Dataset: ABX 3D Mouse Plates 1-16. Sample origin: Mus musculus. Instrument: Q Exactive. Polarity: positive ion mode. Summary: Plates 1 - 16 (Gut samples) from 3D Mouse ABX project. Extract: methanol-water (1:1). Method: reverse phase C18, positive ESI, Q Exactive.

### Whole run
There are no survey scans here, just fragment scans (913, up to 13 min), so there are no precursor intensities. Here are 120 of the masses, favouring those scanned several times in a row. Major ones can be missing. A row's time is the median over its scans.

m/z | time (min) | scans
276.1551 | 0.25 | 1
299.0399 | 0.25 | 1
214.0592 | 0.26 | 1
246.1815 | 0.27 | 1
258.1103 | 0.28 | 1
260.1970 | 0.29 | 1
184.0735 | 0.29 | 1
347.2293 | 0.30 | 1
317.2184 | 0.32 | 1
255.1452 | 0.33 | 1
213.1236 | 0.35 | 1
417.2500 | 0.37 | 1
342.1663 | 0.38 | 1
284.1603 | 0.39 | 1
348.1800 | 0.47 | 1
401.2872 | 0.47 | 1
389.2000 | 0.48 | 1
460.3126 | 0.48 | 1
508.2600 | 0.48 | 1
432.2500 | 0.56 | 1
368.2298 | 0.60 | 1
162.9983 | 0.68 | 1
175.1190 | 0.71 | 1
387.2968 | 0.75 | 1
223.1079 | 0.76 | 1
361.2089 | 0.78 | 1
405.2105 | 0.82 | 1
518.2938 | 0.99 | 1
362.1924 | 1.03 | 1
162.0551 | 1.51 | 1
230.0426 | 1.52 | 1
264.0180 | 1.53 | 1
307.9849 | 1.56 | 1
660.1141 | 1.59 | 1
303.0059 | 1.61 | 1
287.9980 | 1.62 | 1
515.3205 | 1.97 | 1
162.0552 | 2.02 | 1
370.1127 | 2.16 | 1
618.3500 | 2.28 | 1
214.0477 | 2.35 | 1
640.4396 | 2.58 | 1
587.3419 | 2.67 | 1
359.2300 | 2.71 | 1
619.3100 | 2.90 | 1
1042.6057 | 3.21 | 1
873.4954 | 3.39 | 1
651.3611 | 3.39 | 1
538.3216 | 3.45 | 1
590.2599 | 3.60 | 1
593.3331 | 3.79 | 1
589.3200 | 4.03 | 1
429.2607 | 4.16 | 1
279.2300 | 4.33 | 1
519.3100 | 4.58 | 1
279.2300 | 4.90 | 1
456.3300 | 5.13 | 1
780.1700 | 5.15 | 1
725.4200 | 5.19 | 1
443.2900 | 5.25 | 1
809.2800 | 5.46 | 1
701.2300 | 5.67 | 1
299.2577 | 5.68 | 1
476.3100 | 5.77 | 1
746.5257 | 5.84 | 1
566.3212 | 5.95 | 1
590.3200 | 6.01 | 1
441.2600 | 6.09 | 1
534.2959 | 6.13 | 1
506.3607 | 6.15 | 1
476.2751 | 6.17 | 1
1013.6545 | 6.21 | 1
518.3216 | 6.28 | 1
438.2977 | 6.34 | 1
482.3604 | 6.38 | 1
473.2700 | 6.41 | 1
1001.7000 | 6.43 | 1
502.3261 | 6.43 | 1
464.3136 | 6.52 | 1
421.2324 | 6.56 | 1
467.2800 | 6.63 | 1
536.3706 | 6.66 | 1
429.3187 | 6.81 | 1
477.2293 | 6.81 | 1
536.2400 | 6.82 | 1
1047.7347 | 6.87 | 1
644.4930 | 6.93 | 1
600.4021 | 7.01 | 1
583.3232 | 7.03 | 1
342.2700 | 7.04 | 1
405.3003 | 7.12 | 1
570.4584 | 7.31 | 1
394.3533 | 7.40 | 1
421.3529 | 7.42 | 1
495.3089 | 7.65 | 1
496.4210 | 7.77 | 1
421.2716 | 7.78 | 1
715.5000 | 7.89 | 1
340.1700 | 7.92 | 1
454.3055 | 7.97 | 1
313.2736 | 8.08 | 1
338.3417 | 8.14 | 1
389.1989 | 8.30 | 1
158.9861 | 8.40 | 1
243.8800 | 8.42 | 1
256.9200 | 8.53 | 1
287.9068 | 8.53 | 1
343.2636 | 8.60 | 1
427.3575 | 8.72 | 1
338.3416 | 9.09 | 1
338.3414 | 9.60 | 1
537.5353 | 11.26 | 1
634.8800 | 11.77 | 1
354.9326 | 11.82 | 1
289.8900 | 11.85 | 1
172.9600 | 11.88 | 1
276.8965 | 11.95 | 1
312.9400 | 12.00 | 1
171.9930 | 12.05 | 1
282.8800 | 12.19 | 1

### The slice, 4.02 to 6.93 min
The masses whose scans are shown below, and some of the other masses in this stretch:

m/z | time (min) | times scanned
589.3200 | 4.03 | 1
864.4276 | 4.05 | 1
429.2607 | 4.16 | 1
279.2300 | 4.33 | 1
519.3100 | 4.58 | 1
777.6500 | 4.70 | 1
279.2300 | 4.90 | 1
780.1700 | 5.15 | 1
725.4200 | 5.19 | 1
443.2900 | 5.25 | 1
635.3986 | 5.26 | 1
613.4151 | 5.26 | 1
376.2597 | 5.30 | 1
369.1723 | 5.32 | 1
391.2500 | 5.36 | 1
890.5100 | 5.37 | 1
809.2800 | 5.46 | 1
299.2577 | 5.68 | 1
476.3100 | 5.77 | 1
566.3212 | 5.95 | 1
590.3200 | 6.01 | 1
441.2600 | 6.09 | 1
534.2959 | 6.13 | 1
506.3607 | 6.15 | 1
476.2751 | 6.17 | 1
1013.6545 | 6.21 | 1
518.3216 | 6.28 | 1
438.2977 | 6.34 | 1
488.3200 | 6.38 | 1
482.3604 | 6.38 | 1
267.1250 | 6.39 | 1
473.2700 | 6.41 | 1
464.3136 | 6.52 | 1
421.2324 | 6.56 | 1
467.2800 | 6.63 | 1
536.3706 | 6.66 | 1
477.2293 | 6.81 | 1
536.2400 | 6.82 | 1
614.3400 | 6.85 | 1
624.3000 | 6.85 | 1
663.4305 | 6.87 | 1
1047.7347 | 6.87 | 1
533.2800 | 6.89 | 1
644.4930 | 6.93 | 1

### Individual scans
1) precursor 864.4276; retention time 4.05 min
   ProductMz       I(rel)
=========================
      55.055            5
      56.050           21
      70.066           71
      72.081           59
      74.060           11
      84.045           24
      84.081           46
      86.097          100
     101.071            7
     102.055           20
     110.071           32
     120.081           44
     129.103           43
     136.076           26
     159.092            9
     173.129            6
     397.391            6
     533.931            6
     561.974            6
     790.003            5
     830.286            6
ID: Low-mass fragments fit 159.092 C10H11N2+, 136.076 C8H10NO+, 129.103 C6H13N2O+, 120.081 C8H10N+, 110.071 C5H8N3+, 102.055 C4H8NO2+, 101.071 C4H9N2O+, 86.097 C5H12N+, 84.081 C5H10N+, 84.045 C4H6NO+, 74.060 C3H8NO+, 72.081 C4H10N+, 70.066 C4H8N+, 56.050 C3H6N+, 55.055 C4H7+.

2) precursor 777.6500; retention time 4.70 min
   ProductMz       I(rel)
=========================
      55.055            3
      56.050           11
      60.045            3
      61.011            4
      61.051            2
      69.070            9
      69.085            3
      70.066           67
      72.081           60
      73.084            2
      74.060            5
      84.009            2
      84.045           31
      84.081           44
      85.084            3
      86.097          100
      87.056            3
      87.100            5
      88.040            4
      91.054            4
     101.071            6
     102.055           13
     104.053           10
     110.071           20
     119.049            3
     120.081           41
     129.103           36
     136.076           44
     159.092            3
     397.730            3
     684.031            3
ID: Low-mass fragments fit 136.076 C8H10NO+, 129.103 C6H13N2O+, 120.081 C8H10N+, 110.071 C5H8N3+, 102.055 C4H8NO2+, 101.071 C4H9N2O+, 86.097 C5H12N+, 84.081 C5H10N+, 84.045 C4H6NO+, 74.060 C3H8NO+, 72.081 C4H10N+, 70.066 C4H8N+, 69.070 C5H9+, 56.050 C3H6N+.

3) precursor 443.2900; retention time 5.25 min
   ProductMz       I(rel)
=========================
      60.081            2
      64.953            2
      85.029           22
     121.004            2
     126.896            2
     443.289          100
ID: Best ion formula, uncertain: C26H39N2O4+.
Chance of each structure for C26H39N2O4 [M]+:
  C[N+](C)(C)CC(CC(=O)O)NC(=O)CCCCCCCOCc1cccc2ccccc12, p=12%
  not listed, p=88%
Annotated peaks:
  60.081: C3H10N+
  85.029: C4H5O2+
  443.289: C26H39N2O4+ (precursor)

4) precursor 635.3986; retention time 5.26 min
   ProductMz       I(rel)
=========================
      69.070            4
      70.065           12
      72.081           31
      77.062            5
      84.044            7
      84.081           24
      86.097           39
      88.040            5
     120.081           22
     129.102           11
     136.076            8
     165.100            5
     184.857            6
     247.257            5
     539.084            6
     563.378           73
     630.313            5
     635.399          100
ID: Low-mass fragments fit 136.076 C8H10NO+, 129.102 C6H13N2O+, 120.081 C8H10N+, 88.040 C3H6NO2+, 86.097 C5H12N+, 84.081 C5H10N+, 84.044 C4H6NO+, 72.081 C4H10N+, 70.065 C4H8N+, 69.070 C5H9+.

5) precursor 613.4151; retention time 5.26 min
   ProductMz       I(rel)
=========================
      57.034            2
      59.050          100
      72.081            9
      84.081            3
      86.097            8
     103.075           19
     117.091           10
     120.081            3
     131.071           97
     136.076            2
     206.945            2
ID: Best ion formula, uncertain: C30H61O12+. Another ion of the same compound would help confirm this.
Annotated peaks:
  59.050: C3H7O+
  103.075: C5H11O2+
  117.091: C6H13O2+
  131.071: C6H11O3+

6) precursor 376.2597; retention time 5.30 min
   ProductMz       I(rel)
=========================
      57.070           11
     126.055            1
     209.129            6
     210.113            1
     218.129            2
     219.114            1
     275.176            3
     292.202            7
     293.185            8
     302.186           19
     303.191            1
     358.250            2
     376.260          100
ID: Likely CC(C)(C)C(=O)Nc1cc(NC(=O)C(C)(C)C)cc(NC(=O)C(C)(C)C)c1 (C21H33N3O3, [M+H]+).
Chance of each structure for C21H33N3O3 [M+H]+:
  CC(C)(C)C(=O)Nc1cc(NC(=O)C(C)(C)C)cc(NC(=O)C(C)(C)C)c1, p=76%
  not listed, p=24%
Annotated peaks:
  57.070: C4H9+ (piece *C(C)(C)C)
  209.129: C11H17N2O2+
  210.113: C11H16NO3+
  218.129: C12H16N3O+
  219.114: C12H15N2O2+
  275.176: C16H23N2O2+ (piece *c1cc(NC(=O)C(C)(C)C)cc(NC(=O)C(C)(C)C)c1)
  292.202: C16H26N3O2+ (piece *Nc1cc(NC(=O)C(C)(C)C)cc(NC(=O)C(C)(C)C)c1)
  302.186: C17H24N3O2+
  358.250: C21H32N3O2+
  376.260: C21H34N3O3+ (precursor)

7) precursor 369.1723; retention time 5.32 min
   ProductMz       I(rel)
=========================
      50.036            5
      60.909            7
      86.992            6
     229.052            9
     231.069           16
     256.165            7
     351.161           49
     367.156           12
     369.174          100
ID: Tentative formulas, best first: C22H26ClN2O+ 0.76; C21H26N2O2P+ 0.09. Top candidate: [M+H]+ of C22H25ClN2O. Assuming C22H26ClN2O+: assigned ions: 351.161 C22H24ClN2+, 231.069 C13H12ClN2+, 229.052 C13H10ClN2+. Precursor loses H2O to 351.161.

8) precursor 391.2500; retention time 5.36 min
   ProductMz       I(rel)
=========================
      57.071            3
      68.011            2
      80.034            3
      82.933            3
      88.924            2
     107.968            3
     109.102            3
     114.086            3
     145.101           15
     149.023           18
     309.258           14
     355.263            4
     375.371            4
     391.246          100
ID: Low-mass fragments fit 145.101 C11H13+, 109.102 C8H13+, 57.071 C4H9+.

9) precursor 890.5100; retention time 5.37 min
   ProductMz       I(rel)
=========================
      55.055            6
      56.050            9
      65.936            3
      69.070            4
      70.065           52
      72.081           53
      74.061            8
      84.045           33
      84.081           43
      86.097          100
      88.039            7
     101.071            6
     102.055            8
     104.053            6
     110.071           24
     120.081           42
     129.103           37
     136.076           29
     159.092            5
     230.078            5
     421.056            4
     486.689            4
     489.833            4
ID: Low-mass fragments fit 136.076 C8H10NO+, 129.103 C6H13N2O+, 120.081 C8H10N+, 110.071 C5H8N3+, 102.055 C4H8NO2+, 101.071 C4H9N2O+, 88.039 C3H6NO2+, 86.097 C5H12N+, 84.081 C5H10N+, 84.045 C4H6NO+, 74.061 C3H8NO+, 72.081 C4H10N+, 70.065 C4H8N+, 56.050 C3H6N+, 55.055 C4H7+.

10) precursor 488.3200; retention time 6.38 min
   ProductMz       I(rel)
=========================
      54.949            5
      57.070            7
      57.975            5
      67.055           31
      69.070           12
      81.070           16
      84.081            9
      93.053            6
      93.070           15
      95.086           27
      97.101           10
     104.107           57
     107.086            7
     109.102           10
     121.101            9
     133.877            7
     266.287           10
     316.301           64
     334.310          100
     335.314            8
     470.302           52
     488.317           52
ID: Tentative formulas, best first: C25H46NO8+ 0.12. Low-mass fragments fit 121.101 C9H13+, 109.102 C8H13+, 107.086 C8H11+, 104.107 C5H14NO+, 97.101 C7H13+, 95.086 C7H11+, 93.070 C7H9+, 84.081 C5H10N+, 81.070 C6H9+, 69.070 C5H9+, 67.055 C5H7+, 57.070 C4H9+.

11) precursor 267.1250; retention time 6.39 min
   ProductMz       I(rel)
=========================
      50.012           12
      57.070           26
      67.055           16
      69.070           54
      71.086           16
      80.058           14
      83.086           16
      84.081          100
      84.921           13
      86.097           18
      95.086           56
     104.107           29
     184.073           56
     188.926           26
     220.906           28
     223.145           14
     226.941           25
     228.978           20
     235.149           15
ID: Low-mass fragments fit 95.086 C7H11+, 86.097 C5H12N+, 84.081 C5H10N+, 83.086 C6H11+, 71.086 C5H11+, 69.070 C5H9+, 67.055 C5H7+, 57.070 C4H9+.

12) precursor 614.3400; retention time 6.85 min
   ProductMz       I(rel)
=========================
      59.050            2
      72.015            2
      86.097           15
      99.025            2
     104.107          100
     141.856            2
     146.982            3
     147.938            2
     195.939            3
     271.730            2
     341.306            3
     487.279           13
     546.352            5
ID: Low-mass fragments fit 104.107 C5H14NO+, 86.097 C5H12N+.

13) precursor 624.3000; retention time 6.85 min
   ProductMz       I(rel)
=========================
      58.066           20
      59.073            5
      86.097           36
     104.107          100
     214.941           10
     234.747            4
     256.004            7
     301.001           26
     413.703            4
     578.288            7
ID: Low-mass fragments fit 104.107 C5H14NO+, 86.097 C5H12N+, 58.066 C3H8N+.

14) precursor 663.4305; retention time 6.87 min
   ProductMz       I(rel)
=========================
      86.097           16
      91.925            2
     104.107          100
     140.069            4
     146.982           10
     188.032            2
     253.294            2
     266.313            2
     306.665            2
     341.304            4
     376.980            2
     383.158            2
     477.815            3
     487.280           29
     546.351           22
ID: Low-mass fragments fit 104.107 C5H14NO+, 86.097 C5H12N+.

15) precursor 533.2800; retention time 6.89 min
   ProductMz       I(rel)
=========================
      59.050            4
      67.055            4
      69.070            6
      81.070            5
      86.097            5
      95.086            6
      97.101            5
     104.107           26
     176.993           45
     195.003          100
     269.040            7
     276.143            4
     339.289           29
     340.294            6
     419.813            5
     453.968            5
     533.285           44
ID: Low-mass fragments fit 104.107 C5H14NO+, 95.086 C7H11+, 69.070 C5H9+.

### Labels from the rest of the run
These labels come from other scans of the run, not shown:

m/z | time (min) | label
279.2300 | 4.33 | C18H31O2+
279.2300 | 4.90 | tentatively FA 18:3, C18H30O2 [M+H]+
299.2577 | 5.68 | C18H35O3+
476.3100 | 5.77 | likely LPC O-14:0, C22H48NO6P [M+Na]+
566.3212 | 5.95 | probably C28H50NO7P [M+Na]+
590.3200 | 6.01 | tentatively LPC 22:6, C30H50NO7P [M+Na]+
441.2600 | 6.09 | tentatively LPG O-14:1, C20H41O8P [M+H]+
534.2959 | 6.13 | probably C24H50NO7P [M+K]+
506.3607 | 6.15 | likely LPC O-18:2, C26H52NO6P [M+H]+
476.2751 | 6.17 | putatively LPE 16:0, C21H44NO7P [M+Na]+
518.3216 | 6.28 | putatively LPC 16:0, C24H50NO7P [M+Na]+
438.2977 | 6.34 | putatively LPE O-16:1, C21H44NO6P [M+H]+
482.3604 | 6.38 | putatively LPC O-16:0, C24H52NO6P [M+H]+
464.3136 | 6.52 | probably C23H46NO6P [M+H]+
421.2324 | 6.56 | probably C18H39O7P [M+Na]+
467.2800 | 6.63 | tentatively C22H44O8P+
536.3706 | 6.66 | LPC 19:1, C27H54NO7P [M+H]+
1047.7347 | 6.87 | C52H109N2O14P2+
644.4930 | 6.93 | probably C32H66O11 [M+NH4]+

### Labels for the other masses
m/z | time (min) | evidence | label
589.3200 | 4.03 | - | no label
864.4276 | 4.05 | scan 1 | no label
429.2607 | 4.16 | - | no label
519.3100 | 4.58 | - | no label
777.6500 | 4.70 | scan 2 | no label
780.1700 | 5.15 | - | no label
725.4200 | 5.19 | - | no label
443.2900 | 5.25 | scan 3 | tentatively C26H39N2O4+
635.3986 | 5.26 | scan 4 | no label
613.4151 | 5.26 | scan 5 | tentatively C30H61O12+
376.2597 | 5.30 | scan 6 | likely CC(C)(C)C(=O)Nc1cc(NC(=O)C(C)(C)C)cc(NC(=O)C(C)(C)C)c1, C21H33N3O3 [M+H]+, usually a lab contaminant
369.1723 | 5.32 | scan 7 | no label
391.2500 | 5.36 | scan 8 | no label
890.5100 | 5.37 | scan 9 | no label
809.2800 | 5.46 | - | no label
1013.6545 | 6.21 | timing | probably [2M+Na]+ of the molecule that gives 518.3216 (putatively LPC 16:0)
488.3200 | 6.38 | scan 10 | no label
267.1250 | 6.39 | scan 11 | no label
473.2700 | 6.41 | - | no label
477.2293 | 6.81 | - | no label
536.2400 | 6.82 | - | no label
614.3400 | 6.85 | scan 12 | no label
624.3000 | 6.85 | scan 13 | no label
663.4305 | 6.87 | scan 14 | no label
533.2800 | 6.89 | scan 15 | no label

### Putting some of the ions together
- At 6.28 min, 2 masses probably come from one molecule, putatively LPC 16:0 (C24H50NO7P): 518.3216 [M+Na]+ and 1013.6545 [2M+Na]+.